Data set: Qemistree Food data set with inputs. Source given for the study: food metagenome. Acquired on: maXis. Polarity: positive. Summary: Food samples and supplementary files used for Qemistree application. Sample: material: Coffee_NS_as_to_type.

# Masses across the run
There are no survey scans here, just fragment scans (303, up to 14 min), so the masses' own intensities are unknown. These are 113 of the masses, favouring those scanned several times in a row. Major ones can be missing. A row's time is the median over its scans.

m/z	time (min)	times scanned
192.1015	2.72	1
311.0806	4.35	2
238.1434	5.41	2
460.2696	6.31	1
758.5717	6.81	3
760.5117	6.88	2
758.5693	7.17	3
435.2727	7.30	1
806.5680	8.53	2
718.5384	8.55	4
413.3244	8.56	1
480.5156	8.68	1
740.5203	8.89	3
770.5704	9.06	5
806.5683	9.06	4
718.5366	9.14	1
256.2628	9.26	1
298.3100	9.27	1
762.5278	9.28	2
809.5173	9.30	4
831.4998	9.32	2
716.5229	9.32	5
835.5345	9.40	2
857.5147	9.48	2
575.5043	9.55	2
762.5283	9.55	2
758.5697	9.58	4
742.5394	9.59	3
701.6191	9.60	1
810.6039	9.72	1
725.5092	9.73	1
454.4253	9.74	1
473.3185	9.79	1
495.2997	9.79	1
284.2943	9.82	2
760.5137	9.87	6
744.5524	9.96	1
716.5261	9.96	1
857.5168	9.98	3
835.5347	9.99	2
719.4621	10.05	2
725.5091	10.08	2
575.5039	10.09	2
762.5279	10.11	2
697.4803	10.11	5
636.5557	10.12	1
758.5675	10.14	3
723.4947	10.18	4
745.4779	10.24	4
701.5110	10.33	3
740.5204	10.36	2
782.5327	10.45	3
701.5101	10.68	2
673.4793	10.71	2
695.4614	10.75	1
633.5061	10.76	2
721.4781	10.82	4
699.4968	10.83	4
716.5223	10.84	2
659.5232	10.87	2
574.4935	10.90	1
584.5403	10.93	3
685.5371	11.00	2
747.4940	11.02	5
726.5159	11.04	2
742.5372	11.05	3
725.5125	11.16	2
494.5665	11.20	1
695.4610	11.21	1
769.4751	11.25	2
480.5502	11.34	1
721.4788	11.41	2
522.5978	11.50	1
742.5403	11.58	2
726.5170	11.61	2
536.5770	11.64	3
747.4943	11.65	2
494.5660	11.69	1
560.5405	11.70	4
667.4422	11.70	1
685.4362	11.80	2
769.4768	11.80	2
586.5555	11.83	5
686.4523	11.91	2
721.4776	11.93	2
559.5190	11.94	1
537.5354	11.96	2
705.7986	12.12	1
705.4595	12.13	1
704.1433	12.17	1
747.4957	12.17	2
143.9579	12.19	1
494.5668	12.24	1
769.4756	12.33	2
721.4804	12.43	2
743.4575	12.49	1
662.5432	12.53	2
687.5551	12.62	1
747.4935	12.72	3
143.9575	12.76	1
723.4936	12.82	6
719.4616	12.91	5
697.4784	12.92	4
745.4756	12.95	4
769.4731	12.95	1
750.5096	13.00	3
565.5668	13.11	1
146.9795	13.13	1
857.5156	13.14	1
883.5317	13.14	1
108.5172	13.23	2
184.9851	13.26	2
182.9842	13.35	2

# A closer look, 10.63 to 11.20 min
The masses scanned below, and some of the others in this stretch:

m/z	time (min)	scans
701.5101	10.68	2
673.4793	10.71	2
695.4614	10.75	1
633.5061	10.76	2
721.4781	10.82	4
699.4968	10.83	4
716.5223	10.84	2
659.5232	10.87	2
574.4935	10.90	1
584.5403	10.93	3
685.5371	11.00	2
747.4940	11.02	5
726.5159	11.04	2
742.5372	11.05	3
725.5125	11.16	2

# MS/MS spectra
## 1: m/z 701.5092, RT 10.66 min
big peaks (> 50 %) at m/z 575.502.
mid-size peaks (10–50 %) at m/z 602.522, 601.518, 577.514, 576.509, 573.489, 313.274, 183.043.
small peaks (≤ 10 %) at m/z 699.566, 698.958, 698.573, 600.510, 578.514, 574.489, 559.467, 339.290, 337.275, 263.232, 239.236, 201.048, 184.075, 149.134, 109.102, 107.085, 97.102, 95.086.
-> C39H74O8P+; most likely C39H73O8P as [M+H]+. No structure assigned. (p = 0.95).
Fragment ions: 95.086 C7H11+; 97.102 C7H13+; 109.102 C8H13+; 149.134 C11H17+; 239.236 C16H31O+; 313.274 C19H37O3+; 337.275 C21H37O3+; 339.290 C21H39O3+; 573.489 C37H65O4+; 575.502 C37H67O4+ (C2H7O4P lost); 601.518 C39H69O4+

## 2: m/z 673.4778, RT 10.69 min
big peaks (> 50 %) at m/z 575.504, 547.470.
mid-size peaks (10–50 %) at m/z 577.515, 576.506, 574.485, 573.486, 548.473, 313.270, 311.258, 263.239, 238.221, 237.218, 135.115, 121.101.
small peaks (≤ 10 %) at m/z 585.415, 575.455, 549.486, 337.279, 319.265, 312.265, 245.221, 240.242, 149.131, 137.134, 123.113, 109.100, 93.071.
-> C37H70O8P+; most likely C37H69O8P as [M+H]+. No structure assigned. (p = 0.89). Class: Glycerophospholipids.
Fragment ions: 93.071 C7H9+; 121.101 C9H13+; 311.258 C19H35O3+; 319.265 C21H35O2+; 547.470 C35H63O4+ (C2H7O4P lost); 549.486 C35H65O4+ (C2H5O4P lost); 573.486 C37H65O4+; 575.504 C37H67O4+ (H3PO4 lost); 577.515 C37H69O4+ (HO4P lost)

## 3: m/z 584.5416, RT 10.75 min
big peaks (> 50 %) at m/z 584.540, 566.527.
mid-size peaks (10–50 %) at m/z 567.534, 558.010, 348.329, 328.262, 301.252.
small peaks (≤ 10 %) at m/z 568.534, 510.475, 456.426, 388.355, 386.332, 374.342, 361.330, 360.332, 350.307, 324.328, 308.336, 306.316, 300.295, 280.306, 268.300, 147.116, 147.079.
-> Candidate ion formulas, none certain: C39H70NO2+ 0.95. Top candidate: [M+H]+ of C39H69NO2. Under C39H70NO2+: peaks explained: 566.527 C39H68NO+, 388.355 C26H46NO+, 374.342 C25H44NO+, 350.307 C22H40NO2+, 328.262 C22H34NO+, 324.328 C21H42NO+, 306.316 C21H40N+, 301.252 C21H33O+, 268.300 C18H38N+, 147.116 C11H15+.

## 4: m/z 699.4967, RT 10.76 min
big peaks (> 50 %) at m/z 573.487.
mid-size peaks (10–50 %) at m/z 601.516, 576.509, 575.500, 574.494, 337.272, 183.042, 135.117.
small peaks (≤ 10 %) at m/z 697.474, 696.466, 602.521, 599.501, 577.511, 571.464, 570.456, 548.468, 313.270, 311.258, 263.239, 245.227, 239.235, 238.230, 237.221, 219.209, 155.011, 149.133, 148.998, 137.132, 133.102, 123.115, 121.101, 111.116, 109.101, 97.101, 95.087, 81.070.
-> [M+H]+ of C39H71O8P; a weak lead is CCCCCC=CCC=CCCCCCCCC(=O)OC(COC(=O)CCCCCCCC=CCCCCCC)COP(=O)(O)OCC or something close to it. (p = 0.54). Class: Glycerophospholipids.
Fragment ions: 95.087 C7H11+; 109.101 C8H13+; 121.101 C9H13+; 133.102 C10H13+; 135.117 C10H15+; 183.042 C5H12O5P+; 237.221 C16H29O+; 263.239 C18H31O+; 311.258 C19H35O3+; 337.272 C21H37O3+; 573.487 C37H65O4+ (C2H7O4P lost); 574.494 C37H66O4+•; 575.500 C37H67O4+ (C2H5O4P lost); 576.509 C37H68O4+•; 599.501 C39H67O4+; 601.516 C39H69O4+ (H3PO4 lost)

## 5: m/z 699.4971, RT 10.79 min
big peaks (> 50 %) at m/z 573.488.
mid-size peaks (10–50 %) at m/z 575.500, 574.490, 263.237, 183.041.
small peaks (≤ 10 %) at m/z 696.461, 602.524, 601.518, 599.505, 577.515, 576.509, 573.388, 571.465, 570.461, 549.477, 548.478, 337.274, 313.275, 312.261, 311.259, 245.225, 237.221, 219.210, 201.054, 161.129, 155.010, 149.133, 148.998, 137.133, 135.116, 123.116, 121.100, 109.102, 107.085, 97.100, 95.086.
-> [M+H]+ of C39H71O8P; a weak lead is CCCCCC=CCC=CCCCCCCCC(=O)OC(COC(=O)CCCCCCCC=CCCCCCC)COP(=O)(O)OCC or something close to it. (p = 0.54). Class: Glycerophospholipids.
Fragment ions: 95.086 C7H11+; 135.116 C10H15+; 183.041 C5H12O5P+; 237.221 C16H29O+; 263.237 C18H31O+; 311.259 C19H35O3+; 337.274 C21H37O3+; 573.488 C37H65O4+ (C2H7O4P lost); 575.500 C37H67O4+ (C2H5O4P lost); 601.518 C39H69O4+ (H3PO4 lost)

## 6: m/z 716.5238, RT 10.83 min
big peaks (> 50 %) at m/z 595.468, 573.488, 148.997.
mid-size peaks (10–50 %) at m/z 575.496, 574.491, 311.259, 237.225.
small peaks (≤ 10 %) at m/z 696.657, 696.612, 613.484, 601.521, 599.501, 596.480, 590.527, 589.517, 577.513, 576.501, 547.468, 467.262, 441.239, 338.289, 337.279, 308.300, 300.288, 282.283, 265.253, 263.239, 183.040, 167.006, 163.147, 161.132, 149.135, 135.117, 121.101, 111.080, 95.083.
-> Comes out with scan 4, and together they fit one molecule, C39H71O8P, as [M+H]+ there and [M+NH4]+ here. So this ion is probably C39H75NO8P+.
Fragment ions: 121.101 C9H13+; 163.147 C12H19+; 265.253 C18H33O+; 300.288 C18H38NO2+; 311.259 C19H35O3+; 547.468 C35H63O4+ (C4H12NO4P lost); 573.488 C37H65O4+; 589.517 C38H69O4+ (CH6NO4P lost); 595.468 C32H68O7P+ (C7H7NO lost); 596.480 C35H67NO4P+ (C4H8O4 lost)

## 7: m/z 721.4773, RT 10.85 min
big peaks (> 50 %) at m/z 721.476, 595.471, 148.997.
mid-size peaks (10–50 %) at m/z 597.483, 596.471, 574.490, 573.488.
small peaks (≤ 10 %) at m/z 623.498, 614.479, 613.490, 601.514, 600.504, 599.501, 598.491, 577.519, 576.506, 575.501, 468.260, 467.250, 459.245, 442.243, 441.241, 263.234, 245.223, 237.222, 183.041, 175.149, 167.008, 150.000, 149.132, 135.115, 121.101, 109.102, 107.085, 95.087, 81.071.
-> Appears at about the same time as scan 4, and the two masses fit one molecule, C39H71O8P, as [M+H]+ there and [M+Na]+ here. That would make the ion C39H71NaO8P+.
Fragment ions: 148.997 C2H7NaO4P+; 167.008 C2H9NaO5P+; 237.222 C16H29O+; 263.234 C16H32NaO+; 441.241 C23H38O6P+; 467.250 C23H41NaO6P+; 597.483 C37H66NaO4+ (C2H5O4P lost); 599.501 C37H68NaO4+ (C2H3O4P lost); 721.476 C39H71NaO8P+ precursor

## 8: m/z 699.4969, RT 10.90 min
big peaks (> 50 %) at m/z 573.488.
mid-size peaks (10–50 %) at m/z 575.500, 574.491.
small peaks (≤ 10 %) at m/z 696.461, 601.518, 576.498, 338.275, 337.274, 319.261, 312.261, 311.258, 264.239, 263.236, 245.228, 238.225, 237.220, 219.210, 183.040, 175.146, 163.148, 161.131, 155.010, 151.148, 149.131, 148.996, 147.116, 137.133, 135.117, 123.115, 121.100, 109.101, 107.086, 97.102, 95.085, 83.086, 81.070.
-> [M+H]+ of C39H71O8P; a weak lead is CCCCCC=CCC=CCCCCCCCC(=O)OC(COC(=O)CCCCCCCC=CCCCCCC)COP(=O)(O)OCC or something close to it. (p = 0.54). Class: Glycerophospholipids.
Fragment ions: 135.117 C10H15+; 237.220 C16H29O+; 263.236 C18H31O+; 311.258 C19H35O3+; 337.274 C21H37O3+; 573.488 C37H65O4+ (C2H7O4P lost); 575.500 C37H67O4+ (C2H5O4P lost)

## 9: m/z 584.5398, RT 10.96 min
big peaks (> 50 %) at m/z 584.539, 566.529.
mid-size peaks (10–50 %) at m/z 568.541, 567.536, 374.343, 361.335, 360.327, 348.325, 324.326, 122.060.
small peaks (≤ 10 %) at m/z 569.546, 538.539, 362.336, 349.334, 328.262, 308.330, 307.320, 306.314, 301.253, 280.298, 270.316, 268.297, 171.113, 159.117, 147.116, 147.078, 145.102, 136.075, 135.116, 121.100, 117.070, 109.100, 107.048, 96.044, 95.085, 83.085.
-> Tentative composition C39H70NO2+. (p = 0.58).
Fragment ions: 83.085 C6H11+; 95.085 C7H11+; 96.044 C5H6NO+; 107.048 C7H7O+; 109.100 C8H13+; 117.070 C9H9+; 122.060 C7H8NO+; 135.116 C10H15+; 136.075 C8H10NO+; 145.102 C11H13+; 147.116 C11H15+; 159.117 C12H15+; 270.316 C18H40N+; 280.298 C19H38N+; 301.253 C21H33O+; 306.314 C21H40N+; 308.330 C21H42N+; 324.326 C21H42NO+; 328.262 C22H34NO+; 348.325 C23H42NO+; 360.327 C24H42NO+; 361.335 C24H43NO+•; 374.343 C25H44NO+; 538.539 C38H68N+ (CH2O2 lost); 566.529 C39H68NO+ (H2O lost); 567.536 C39H69NO+•; 584.539 C39H70NO2+ precursor

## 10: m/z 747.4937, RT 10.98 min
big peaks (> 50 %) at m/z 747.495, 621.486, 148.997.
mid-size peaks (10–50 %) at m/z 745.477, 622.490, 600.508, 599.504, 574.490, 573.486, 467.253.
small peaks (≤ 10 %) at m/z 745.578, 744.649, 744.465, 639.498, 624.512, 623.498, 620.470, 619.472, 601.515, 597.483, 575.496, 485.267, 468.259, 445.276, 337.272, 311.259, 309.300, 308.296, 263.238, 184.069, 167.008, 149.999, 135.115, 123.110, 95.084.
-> [M+Na]+ of C41H73O8P; a weak lead is CCCCCC=CCC=CCCCCCCCC(=O)OCC(COP(=O)(O)OCC)OC(=O)CCCCCCCC=CCC=CCCCCC or something close to it. (p = 0.51). Class: Glycerophospholipids.
Fragment ions: 148.997 C2H7NaO4P+; 167.008 C2H9NaO5P+; 263.238 C18H31O+; 623.498 C39H68NaO4+ (C2H5O4P lost); 747.495 C41H73NaO8P+ precursor

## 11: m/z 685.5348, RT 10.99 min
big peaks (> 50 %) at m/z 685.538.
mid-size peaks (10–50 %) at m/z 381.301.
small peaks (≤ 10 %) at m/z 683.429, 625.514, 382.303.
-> Tentative composition C41H74NaO6+.
Fragment ions: 381.301 C23H41O4+; 625.514 C39H70NaO4+ (C2H4O2 lost); 685.538 C41H74NaO6+ precursor

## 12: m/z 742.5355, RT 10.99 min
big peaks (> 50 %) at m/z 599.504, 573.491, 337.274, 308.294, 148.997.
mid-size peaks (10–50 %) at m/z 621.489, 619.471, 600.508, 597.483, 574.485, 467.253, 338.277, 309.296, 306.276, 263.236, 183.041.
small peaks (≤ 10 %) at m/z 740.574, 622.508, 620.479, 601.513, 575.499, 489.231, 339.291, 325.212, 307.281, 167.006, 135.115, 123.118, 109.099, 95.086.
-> Appears at about the same time as scan 10, and together they fit one molecule, C41H73O8P, as [M+Na]+ there and [M+NH4]+ here. The ion is then C41H77NO8P+.
Fragment ions: 95.086 C7H11+; 123.118 C9H15+; 183.041 C5H12O5P+; 263.236 C18H31O+; 308.294 C20H38NO+; 325.212 C15H34O5P+; 337.274 C21H37O3+; 339.291 C21H39O3+; 574.485 C36H64NO4+ (C5H13O4P lost); 599.504 C39H67O4+; 619.471 C34H68O7P+ (C7H9NO lost); 620.479 C37H67NO4P+ (C4H10O4 lost)

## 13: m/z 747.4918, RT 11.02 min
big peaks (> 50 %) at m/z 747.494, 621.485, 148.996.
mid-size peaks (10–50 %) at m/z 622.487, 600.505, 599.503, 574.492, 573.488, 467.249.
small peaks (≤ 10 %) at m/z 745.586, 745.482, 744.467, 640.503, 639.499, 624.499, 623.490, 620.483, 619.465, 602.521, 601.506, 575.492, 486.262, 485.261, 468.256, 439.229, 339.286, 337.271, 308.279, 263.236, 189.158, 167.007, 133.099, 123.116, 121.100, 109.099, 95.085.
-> [M+Na]+ of C41H73O8P; a weak lead is CCCCCC=CCC=CCCCCCCCC(=O)OCC(COP(=O)(O)OCC)OC(=O)CCCCCCCC=CCC=CCCCCC or something close to it. (p = 0.51). Class: Glycerophospholipids.
Fragment ions: 95.085 C7H11+; 123.116 C9H15+; 148.996 C2H7NaO4P+; 167.007 C2H9NaO5P+; 467.249 C23H41NaO6P+; 747.494 C41H73NaO8P+ precursor

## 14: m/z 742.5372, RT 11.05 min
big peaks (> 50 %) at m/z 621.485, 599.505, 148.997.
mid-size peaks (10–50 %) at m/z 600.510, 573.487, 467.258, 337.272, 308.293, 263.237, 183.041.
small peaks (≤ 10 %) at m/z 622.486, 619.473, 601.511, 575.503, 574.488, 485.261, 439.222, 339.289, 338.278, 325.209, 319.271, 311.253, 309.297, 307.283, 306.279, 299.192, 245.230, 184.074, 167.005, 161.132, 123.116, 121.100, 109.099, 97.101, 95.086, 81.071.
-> Appears at about the same time as scan 10, and together they fit one molecule, C41H73O8P, as [M+Na]+ there and [M+NH4]+ here. So this ion is probably C41H77NO8P+.
Fragment ions: 123.116 C9H15+; 161.132 C12H17+; 183.041 C5H12O5P+; 263.237 C18H31O+; 306.279 C20H36NO+; 308.293 C20H38NO+; 337.272 C21H37O3+; 339.289 C21H39O3+; 573.487 C37H65O4+ (C4H12NO4P lost); 599.505 C39H67O4+; 621.485 C34H70O7P+ (C7H7NO lost)

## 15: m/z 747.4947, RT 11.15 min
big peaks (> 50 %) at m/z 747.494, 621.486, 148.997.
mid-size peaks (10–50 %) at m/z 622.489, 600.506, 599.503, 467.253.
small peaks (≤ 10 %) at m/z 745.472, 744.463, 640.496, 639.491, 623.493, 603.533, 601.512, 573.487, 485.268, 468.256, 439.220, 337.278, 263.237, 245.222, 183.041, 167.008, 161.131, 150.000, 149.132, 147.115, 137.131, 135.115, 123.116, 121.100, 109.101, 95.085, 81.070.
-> [M+Na]+ of C41H73O8P; a weak lead is CCCCCC=CCC=CCCCCCCCC(=O)OCC(COP(=O)(O)OCC)OC(=O)CCCCCCCC=CCC=CCCCCC or something close to it. (p = 0.52). Class: Glycerophospholipids.
Fragment ions: 148.997 C2H7NaO4P+; 167.008 C2H9NaO5P+; 263.237 C18H31O+; 747.494 C41H73NaO8P+ precursor

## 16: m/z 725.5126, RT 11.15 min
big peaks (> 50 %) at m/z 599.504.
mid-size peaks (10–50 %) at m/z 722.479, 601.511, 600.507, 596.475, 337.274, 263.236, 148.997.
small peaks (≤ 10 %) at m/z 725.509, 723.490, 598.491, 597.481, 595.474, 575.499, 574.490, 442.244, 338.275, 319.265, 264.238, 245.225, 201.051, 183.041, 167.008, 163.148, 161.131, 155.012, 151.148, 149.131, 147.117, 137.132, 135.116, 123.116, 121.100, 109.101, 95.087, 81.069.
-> C41H74O8P+; most likely C41H73O8P as [M+H]+. No structure assigned. (p = 0.97).
Fragment ions: 109.101 C8H13+; 183.041 C5H12O5P+; 263.236 C18H31O+; 337.274 C21H37O3+; 599.504 C39H67O4+ (C2H7O4P lost); 725.509 C41H74O8P+ precursor

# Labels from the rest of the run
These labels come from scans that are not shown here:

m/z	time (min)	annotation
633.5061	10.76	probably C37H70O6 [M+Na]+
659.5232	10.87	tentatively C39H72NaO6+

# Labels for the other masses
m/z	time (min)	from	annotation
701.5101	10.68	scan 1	probably C39H73O8P [M+H]+
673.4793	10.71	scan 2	probably C37H69O8P [M+H]+
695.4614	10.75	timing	probably [M+Na]+ of the molecule that gives 673.4793 (C37H69O8P)
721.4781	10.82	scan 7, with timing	probably [M+Na]+ of the molecule that gives 699.4968 (C39H71O8P)
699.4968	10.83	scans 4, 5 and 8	tentatively CCCCCC=CCC=CCCCCCCCC(=O)OC(COC(=O)CCCCCCCC=CCCCCCC)COP(=O)(O)OCC or an isomer, C39H71O8P [M+H]+
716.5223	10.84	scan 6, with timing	probably [M+NH4]+ of the molecule that gives 699.4968 (C39H71O8P)
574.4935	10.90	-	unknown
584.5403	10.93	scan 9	tentatively C39H70NO2+
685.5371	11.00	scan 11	tentatively C41H74NaO6+
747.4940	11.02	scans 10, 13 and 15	tentatively CCCCCC=CCC=CCCCCCCCC(=O)OCC(COP(=O)(O)OCC)OC(=O)CCCCCCCC=CCC=CCCCCC or an isomer, C41H73O8P [M+Na]+
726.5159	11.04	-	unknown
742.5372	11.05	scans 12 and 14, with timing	probably [M+NH4]+ of the molecule that gives 747.4940 (C41H73O8P)
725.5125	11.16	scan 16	probably C41H73O8P [M+H]+

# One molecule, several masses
- At 10.71 min, 2 masses probably come from one molecule, C37H69O8P: 673.4793 [M+H]+ and 695.4614 [M+Na]+.
- At 10.83 min, 3 masses probably come from one molecule, tentatively CCCCCC=CCC=CCCCCCCCC(=O)OC(COC(=O)CCCCCCCC=CCCCCCC)COP(=O)(O)OCC or an isomer (C39H71O8P): 699.4968 [M+H]+, 721.4781 [M+Na]+ and 716.5223 [M+NH4]+.
- At 11.02 min, 2 masses probably come from one molecule, tentatively CCCCCC=CCC=CCCCCCCCC(=O)OCC(COP(=O)(O)OCC)OC(=O)CCCCCCCC=CCC=CCCCCC or an isomer (C41H73O8P): 747.4940 [M+Na]+ and 742.5372 [M+NH4]+.